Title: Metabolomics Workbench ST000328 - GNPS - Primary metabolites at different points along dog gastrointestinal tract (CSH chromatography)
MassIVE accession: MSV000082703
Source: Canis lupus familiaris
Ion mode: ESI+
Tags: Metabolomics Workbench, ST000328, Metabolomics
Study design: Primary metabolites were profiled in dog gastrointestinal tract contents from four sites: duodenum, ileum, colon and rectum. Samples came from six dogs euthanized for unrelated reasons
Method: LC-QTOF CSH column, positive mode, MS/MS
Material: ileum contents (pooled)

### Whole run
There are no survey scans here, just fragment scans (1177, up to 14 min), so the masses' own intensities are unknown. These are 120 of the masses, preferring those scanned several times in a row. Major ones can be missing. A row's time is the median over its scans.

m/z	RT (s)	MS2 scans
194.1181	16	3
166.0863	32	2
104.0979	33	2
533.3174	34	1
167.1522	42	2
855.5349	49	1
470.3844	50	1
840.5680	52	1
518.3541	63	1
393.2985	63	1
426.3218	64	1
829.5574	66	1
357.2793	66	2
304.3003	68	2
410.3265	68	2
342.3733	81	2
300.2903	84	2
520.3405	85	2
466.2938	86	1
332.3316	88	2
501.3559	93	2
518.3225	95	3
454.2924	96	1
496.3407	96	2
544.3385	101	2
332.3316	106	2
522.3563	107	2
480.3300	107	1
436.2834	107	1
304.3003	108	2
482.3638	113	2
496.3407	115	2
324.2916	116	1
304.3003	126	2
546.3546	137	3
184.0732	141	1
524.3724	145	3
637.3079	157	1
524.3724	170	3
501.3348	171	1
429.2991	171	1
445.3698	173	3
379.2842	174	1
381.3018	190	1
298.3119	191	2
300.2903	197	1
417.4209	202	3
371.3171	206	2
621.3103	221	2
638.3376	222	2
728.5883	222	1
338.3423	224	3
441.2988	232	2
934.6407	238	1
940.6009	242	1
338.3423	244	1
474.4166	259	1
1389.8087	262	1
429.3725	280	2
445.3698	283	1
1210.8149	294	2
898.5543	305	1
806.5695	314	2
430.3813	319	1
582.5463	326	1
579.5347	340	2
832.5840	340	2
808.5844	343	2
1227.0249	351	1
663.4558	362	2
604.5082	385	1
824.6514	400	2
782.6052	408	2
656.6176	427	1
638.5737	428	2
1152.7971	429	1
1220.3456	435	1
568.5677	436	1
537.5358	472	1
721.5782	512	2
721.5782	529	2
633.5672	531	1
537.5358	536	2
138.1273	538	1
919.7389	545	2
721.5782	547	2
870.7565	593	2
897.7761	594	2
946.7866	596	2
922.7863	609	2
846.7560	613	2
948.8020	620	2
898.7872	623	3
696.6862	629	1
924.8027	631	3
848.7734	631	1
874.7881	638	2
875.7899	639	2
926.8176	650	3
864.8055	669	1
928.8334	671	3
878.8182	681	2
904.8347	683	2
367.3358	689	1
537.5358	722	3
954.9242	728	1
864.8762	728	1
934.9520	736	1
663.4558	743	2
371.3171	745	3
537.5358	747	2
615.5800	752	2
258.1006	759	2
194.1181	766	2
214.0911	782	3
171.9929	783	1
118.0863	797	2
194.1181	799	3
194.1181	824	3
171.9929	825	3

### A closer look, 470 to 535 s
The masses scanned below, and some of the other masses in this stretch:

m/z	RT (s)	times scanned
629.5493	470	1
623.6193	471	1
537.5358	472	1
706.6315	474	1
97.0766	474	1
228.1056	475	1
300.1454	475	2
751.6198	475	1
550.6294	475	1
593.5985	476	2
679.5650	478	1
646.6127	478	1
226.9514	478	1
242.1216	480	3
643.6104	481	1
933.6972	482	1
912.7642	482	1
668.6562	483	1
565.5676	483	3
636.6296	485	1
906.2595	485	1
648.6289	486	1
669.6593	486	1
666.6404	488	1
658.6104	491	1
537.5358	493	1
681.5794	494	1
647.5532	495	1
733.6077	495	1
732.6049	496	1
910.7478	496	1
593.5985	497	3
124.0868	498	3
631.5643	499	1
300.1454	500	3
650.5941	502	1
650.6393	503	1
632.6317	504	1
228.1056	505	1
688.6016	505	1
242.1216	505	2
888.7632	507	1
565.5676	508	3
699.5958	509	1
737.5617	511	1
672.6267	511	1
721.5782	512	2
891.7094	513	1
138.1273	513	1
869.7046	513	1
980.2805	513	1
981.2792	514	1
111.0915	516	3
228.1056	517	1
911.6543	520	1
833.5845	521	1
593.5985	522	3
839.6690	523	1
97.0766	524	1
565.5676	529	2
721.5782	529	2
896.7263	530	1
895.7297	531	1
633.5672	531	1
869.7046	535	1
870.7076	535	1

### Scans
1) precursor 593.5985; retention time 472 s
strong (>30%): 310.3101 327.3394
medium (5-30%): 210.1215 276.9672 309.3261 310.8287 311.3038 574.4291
The ion is C38H77N2O2+. This scan alone may not settle the call.
Ranked candidates for C38H76N2O2 [M+H]+:
  CCCCCCCCCCCCCCCCCC(=O)NCCNC(=O)CCCCCCCCCCCCCCCCC: 35%
  CC(C)CCCCCCCCCCCCCCC(=O)NCCNC(=O)CCCCCCCCCCCCCCC(C)C: 14%
  none of these: 51%
Peak formulas, by exact mass:
  309.3261 C20H41N2+
  310.3101 C20H40NO+
  311.3038 C19H39N2O+

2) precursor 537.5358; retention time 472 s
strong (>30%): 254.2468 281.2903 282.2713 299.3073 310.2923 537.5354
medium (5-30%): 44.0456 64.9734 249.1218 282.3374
C34H69N2O2+; most likely C34H68N2O2 as [M+H]+. No structure assigned. Some main peaks are unassigned, so the spectrum may be mixed.

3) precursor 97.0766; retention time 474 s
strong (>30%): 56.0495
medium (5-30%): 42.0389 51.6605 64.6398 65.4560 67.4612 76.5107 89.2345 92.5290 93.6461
The ion is C5H9N2+.
Peak formulas, by exact mass:
  56.0495 C3H6N+ loss of C2H3N

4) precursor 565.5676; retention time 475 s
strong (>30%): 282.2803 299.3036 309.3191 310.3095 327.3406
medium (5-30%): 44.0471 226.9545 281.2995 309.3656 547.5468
Ion formula probably C36H73N2O2+. This scan alone may not settle the call. Some main peaks are unassigned, so the spectrum may be mixed.

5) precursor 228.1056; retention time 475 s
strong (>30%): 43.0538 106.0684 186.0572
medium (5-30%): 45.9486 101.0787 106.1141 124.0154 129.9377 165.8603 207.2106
Precursor loses C3H6 to 186.0572. Candidate ion formulas, none certain: C11H18NO2S+ 0.57. Top candidate: [M+H]+ of C11H17NO2S. Under C11H18NO2S+: fragment formulas: 186.0572 C8H12NO2S+, 106.0684 C4H12NS+, 43.0538 C3H7+. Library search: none.

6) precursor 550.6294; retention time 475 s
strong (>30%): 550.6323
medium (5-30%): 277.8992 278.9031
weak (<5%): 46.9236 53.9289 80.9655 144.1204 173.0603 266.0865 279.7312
Likely inorganic or metal-containing ion.

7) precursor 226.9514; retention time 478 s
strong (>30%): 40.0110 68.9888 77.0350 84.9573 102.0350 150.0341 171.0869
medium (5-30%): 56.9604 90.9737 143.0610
No confident formula. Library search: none.

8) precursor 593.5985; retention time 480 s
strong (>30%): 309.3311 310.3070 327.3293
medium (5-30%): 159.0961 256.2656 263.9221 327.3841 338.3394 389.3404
The ion is C38H77N2O2+. This scan alone may not settle the call. Some main peaks are unassigned, so the spectrum may be mixed.

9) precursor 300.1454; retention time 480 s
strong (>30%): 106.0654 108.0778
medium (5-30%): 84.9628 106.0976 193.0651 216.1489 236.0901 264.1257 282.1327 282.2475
Precursor loses H2O to 282.1327. Low-mass fragments fit 106.0976 C3H12N3O+, 106.0654 C7H8N+. No confident formula. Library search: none.

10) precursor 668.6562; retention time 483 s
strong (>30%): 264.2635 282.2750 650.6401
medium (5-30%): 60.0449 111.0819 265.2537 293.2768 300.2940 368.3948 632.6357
C42H86NO4+; most likely C42H85NO4 as [M+H]+. No structure assigned.

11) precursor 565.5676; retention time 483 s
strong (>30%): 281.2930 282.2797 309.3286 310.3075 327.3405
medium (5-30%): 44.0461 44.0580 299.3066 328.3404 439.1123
Ion formula probably C36H73N2O2+. This scan alone may not settle the call.

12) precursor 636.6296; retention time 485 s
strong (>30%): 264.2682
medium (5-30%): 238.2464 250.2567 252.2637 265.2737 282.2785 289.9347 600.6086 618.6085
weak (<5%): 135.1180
ceramide; Cer 18:1;O2/23:0; C41H81NO3; [M+H]+. Double-bond positions are not determined.
Peak formulas, by exact mass:
  264.2682 C18H34N+
  282.2785 C18H36NO+

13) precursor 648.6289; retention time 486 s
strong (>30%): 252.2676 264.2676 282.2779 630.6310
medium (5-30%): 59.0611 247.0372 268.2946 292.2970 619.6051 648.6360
Lipid: Cer 18:1;O2/24:1 (C42H81NO3, [M+H]+).
Peak formulas, by exact mass:
  252.2676 C17H34N+
  264.2676 C18H34N+
  282.2779 C18H36NO+

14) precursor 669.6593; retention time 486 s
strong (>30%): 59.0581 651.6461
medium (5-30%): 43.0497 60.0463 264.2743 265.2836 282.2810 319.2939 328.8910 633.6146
The ion is C42H86NO4+. What was isolated is the M+1 isotope of that ion.

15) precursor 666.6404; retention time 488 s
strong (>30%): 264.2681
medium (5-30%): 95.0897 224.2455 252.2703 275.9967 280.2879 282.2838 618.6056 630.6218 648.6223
Tentatively the lipid Cer 42:1;O3 (C42H83NO4, [M+H]+). This scan alone may not settle the call.
Peak formulas, by exact mass:
  264.2681 C18H34N+

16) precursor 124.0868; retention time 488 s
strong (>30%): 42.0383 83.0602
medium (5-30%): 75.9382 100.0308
Ion formula probably C6H10N3+. This scan alone may not settle the call. Some main peaks are unassigned, so the spectrum may be mixed.

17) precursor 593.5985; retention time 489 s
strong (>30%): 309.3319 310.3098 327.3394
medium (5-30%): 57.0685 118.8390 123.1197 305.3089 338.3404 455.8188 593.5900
The ion is C38H77N2O2+. This scan alone may not settle the call.

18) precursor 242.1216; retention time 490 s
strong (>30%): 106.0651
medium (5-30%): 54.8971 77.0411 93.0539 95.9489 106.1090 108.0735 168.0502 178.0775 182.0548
Ion formula probably C12H20NO2S+.
Peak formulas, by exact mass:
  77.0411 C3H9S+
  106.0651 C7H8N+

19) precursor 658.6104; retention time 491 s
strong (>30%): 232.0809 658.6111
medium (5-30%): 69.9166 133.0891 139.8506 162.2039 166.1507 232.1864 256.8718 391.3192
Ion formula probably C41H81NNaO3+. This ion alone may not settle the call. Some main peaks are unassigned, so the spectrum may be mixed.

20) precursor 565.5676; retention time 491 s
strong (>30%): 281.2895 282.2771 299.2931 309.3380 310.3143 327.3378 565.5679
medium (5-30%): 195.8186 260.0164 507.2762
Ion formula probably C36H73N2O2+.
Ranked candidates for C36H72N2O2 [M+H]+:
  N-[4-(hexadecanoylamino)butyl]hexadecanamide, CCCCCCCCCCCCCCCC(=O)NCCCCNC(=O)CCCCCCCCCCCCCCC: 29%
  N-[2-(hexadecanoylamino)ethyl]octadecanamide, CCCCCCCCCCCCCCCCCC(=O)NCCNC(=O)CCCCCCCCCCCCCCC: 23%
  none of these: 48%
Peak formulas, by exact mass:
  282.2771 C18H36NO+
  299.2931 C19H39O2+
  565.5679 C36H73N2O2+ precursor

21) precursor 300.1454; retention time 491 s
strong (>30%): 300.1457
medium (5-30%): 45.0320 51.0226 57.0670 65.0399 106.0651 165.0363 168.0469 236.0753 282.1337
Precursor loses H2O to 282.1337. Low-mass fragments fit 106.0651 C7H8N+, 51.0226 C4H3+. No confident formula. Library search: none.

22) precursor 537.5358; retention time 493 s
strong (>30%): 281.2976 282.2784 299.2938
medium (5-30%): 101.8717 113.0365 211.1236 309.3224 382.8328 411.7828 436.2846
Ion formula probably C34H69N2O2+.

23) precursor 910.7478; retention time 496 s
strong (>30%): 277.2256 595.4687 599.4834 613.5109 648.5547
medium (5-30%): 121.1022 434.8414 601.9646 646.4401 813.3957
Ion formula probably C57H100NO7+. This scan alone may not settle the call.

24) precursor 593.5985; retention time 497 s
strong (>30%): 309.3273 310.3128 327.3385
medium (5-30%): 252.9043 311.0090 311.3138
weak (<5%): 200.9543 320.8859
The ion is C38H77N2O2+. This scan alone may not settle the call.

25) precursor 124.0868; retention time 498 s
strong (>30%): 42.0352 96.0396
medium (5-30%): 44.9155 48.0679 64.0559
Ion formula probably C6H10N3+. This scan alone may not settle the call.

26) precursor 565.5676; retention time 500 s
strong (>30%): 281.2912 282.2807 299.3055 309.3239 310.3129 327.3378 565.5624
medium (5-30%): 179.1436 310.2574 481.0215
The ion is C36H73N2O2+. This scan alone may not settle the call.

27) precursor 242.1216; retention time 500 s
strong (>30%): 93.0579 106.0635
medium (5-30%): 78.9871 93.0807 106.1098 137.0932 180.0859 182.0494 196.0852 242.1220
Ion formula probably C12H20NO2S+. The call may need more than this one scan. Some main peaks are unassigned, so the spectrum may be mixed.

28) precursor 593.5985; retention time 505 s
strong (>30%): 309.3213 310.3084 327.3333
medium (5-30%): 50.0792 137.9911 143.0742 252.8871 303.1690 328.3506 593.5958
Ion formula probably C38H77N2O2+. This scan alone may not settle the call. Some main peaks are unassigned, so the spectrum may be mixed.

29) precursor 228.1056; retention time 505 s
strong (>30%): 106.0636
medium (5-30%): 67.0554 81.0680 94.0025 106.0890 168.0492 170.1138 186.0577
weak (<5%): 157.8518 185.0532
The ion is C11H18NO2S+. This scan alone may not settle the call.

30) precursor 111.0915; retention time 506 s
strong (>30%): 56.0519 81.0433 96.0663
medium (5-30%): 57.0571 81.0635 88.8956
Ion formula probably C6H11N2+. This scan alone may not settle the call. Some main peaks are unassigned, so the spectrum may be mixed.

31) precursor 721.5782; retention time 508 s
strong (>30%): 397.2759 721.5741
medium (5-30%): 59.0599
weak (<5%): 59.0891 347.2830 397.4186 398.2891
C42H82NaO5S+; most likely C42H82O5S as [M+Na]+. No structure assigned. This ion alone may not settle the call.
Peak formulas, by exact mass:
  397.2759 C23H41O3S+
  721.5741 C42H82NaO5S+ precursor

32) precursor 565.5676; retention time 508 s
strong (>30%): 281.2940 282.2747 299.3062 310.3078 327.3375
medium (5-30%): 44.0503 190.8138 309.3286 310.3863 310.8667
The ion is C36H73N2O2+. This scan alone may not settle the call.

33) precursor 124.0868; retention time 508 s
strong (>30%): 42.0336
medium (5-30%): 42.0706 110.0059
Ion formula probably C6H10N3+.
Ranked candidates for C6H9N3 [M+H]+:
  benzene-1,3,5-triamine, Nc1cc(N)cc(N)c1: 26%
  none of these: 74%
Peak formulas, by exact mass:
  42.0336 C2H4N+ loss of C4H6N2

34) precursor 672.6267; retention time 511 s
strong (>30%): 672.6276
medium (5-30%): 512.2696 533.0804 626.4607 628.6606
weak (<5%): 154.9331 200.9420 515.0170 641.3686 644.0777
Ion formula probably C42H83NNaO3+. This ion alone may not settle the call.

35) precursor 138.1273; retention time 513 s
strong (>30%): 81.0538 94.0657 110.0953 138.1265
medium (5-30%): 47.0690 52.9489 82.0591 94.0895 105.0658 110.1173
Precursor loses C2H4 to 110.0953. Low-mass fragments fit 110.0953 C7H12N+. No confident formula. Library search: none.

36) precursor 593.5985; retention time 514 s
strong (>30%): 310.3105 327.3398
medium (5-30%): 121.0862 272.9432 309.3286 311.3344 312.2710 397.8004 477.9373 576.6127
[M+H]+ of C38H76N2O2; a weak lead is CCCCCCCCCCCCCCCCCC(=O)NCCNC(=O)CCCCCCCCCCCCCCCCC or something close to it.

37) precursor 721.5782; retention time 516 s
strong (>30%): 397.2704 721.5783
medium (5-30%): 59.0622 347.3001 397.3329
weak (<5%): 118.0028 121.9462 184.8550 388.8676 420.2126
Ion formula probably C42H82NaO5S+. This ion alone may not settle the call.

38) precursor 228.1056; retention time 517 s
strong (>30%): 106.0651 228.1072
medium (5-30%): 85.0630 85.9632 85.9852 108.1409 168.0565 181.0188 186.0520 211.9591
C11H18NO2S+; most likely C11H17NO2S as [M+H]+. No structure assigned. This scan alone may not settle the call.
Ranked candidates for C11H17NO2S [M+H]+:
  N-(2-propan-2-ylsulfonylethyl)aniline, CC(C)S(=O)(=O)CCNc1ccccc1: 11%
  none of these: 89%
Peak formulas, by exact mass:
  106.0651 C7H8N+

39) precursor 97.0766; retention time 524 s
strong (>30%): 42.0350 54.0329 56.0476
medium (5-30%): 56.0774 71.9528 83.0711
Ion formula probably C5H9N2+.

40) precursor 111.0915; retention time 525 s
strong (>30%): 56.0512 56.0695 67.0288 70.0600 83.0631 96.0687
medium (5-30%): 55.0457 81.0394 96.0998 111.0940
Ion formula probably C6H11N2+. This scan alone may not settle the call. Some main peaks are unassigned, so the spectrum may be mixed.

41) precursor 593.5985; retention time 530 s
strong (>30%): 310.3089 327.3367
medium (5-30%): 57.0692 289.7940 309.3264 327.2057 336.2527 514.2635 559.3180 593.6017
[M+H]+ of C38H76N2O2; a weak lead is CCCCCCCCCCCCCCCCCC(=O)NCCNC(=O)CCCCCCCCCCCCCCCCC or something close to it. Likely class: Fatty Acyls. This scan alone may not settle the call.
Peak formulas, by exact mass:
  57.0692 C4H9+
  309.3264 C20H41N2+
  310.3089 C20H40NO+
  327.3367 C20H43N2O+
  593.6017 C38H77N2O2+ precursor

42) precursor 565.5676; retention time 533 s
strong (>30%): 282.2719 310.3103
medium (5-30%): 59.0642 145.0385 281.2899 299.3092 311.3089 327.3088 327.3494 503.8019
[M+H]+ of C36H72N2O2; a weak lead is N-[4-(hexadecanoylamino)butyl]hexadecanamide, CCCCCCCCCCCCCCCC(=O)NCCCCNC(=O)CCCCCCCCCCCCCCC or something close to it. This scan alone may not settle the call.
Ranked candidates for C36H72N2O2 [M+H]+:
  N-[4-(hexadecanoylamino)butyl]hexadecanamide, CCCCCCCCCCCCCCCC(=O)NCCCCNC(=O)CCCCCCCCCCCCCCC: 31%
  N-[2-(hexadecanoylamino)ethyl]octadecanamide, CCCCCCCCCCCCCCCCCC(=O)NCCNC(=O)CCCCCCCCCCCCCCC: 18%
  none of these: 51%
Peak formulas, by exact mass:
  310.3103 C20H40NO+

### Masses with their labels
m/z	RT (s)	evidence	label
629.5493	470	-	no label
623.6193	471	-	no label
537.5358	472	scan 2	probably C34H68N2O2 [M+H]+ (the spectrum may be mixed)
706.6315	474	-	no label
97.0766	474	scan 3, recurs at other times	C5H9N2+ (perhaps background, or a peak's tail)
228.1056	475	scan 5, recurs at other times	no label (perhaps background, or a peak's tail)
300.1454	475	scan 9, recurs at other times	no label (perhaps background, or a peak's tail)
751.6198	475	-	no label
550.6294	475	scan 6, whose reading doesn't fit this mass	no label
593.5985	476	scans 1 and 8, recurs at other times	probably C38H77N2O2+ (perhaps background, or a peak's tail)
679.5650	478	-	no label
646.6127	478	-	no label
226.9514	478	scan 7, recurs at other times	no label (perhaps background, or a peak's tail)
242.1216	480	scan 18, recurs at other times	tentatively C12H20NO2S+ (perhaps background, or a peak's tail)
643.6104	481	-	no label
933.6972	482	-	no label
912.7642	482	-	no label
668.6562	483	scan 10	probably C42H85NO4 [M+H]+
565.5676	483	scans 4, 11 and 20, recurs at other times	tentatively C36H73N2O2+ (the spectrum may be mixed) (perhaps background, or a peak's tail)
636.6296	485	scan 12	Cer 18:1;O2/23:0, C41H81NO3 [M+H]+
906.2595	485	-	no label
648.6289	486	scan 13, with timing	Cer 18:1;O2/24:1, C42H81NO3 [M+H]+, though it may just be [M+H-H2O]+ of the molecule that gives 666.6404 (tentatively Cer 42:1;O3)
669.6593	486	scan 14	perhaps an isotope peak of C42H86NO4+
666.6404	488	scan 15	tentatively Cer 42:1;O3, C42H83NO4 [M+H]+
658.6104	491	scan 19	tentatively C41H81NNaO3+ (the spectrum may be mixed)
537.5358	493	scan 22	tentatively C34H69N2O2+
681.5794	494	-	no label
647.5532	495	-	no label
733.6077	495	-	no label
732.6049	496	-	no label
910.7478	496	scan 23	tentatively C57H100NO7+
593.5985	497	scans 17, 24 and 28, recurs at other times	probably C38H77N2O2+ (perhaps background, or a peak's tail)
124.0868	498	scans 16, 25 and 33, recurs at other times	tentatively C6H10N3+ (the spectrum may be mixed) (perhaps background, or a peak's tail)
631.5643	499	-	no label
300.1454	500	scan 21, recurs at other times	no label (perhaps background, or a peak's tail)
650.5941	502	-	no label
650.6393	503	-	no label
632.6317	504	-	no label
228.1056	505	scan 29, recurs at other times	probably C11H18NO2S+ (perhaps background, or a peak's tail)
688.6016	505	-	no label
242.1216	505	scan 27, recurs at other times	tentatively C12H20NO2S+ (the spectrum may be mixed) (perhaps background, or a peak's tail)
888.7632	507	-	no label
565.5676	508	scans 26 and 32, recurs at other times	probably C36H73N2O2+ (perhaps background, or a peak's tail)
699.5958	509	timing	probably [M+H]+ of the molecule that gives 721.5782 (C42H82O5S)
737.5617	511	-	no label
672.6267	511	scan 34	tentatively C42H83NNaO3+
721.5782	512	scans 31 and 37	probably C42H82O5S [M+Na]+
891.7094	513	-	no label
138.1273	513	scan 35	no label
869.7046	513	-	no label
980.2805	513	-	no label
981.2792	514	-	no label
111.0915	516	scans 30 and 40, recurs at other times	tentatively C6H11N2+ (the spectrum may be mixed) (perhaps background, or a peak's tail)
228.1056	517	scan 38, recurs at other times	probably C11H17NO2S [M+H]+ (perhaps background, or a peak's tail)
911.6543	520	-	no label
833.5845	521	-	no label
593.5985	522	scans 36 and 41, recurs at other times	tentatively CCCCCCCCCCCCCCCCCC(=O)NCCNC(=O)CCCCCCCCCCCCCCCCC or an isomer, C38H76N2O2 [M+H]+, usually a lab contaminant (perhaps background, or a peak's tail)
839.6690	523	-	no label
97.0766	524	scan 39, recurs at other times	tentatively C5H9N2+ (perhaps background, or a peak's tail)
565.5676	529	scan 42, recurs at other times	tentatively N-[4-(hexadecanoylamino)butyl]hexadecanamide or an isomer, C36H72N2O2 [M+H]+, usually a lab contaminant (perhaps background, or a peak's tail)
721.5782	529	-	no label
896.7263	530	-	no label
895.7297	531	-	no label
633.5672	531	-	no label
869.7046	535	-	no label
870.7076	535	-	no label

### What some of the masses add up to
- At 512 s, 2 masses probably come from one molecule, C42H82O5S: 721.5782 [M+Na]+ and 699.5958 [M+H]+.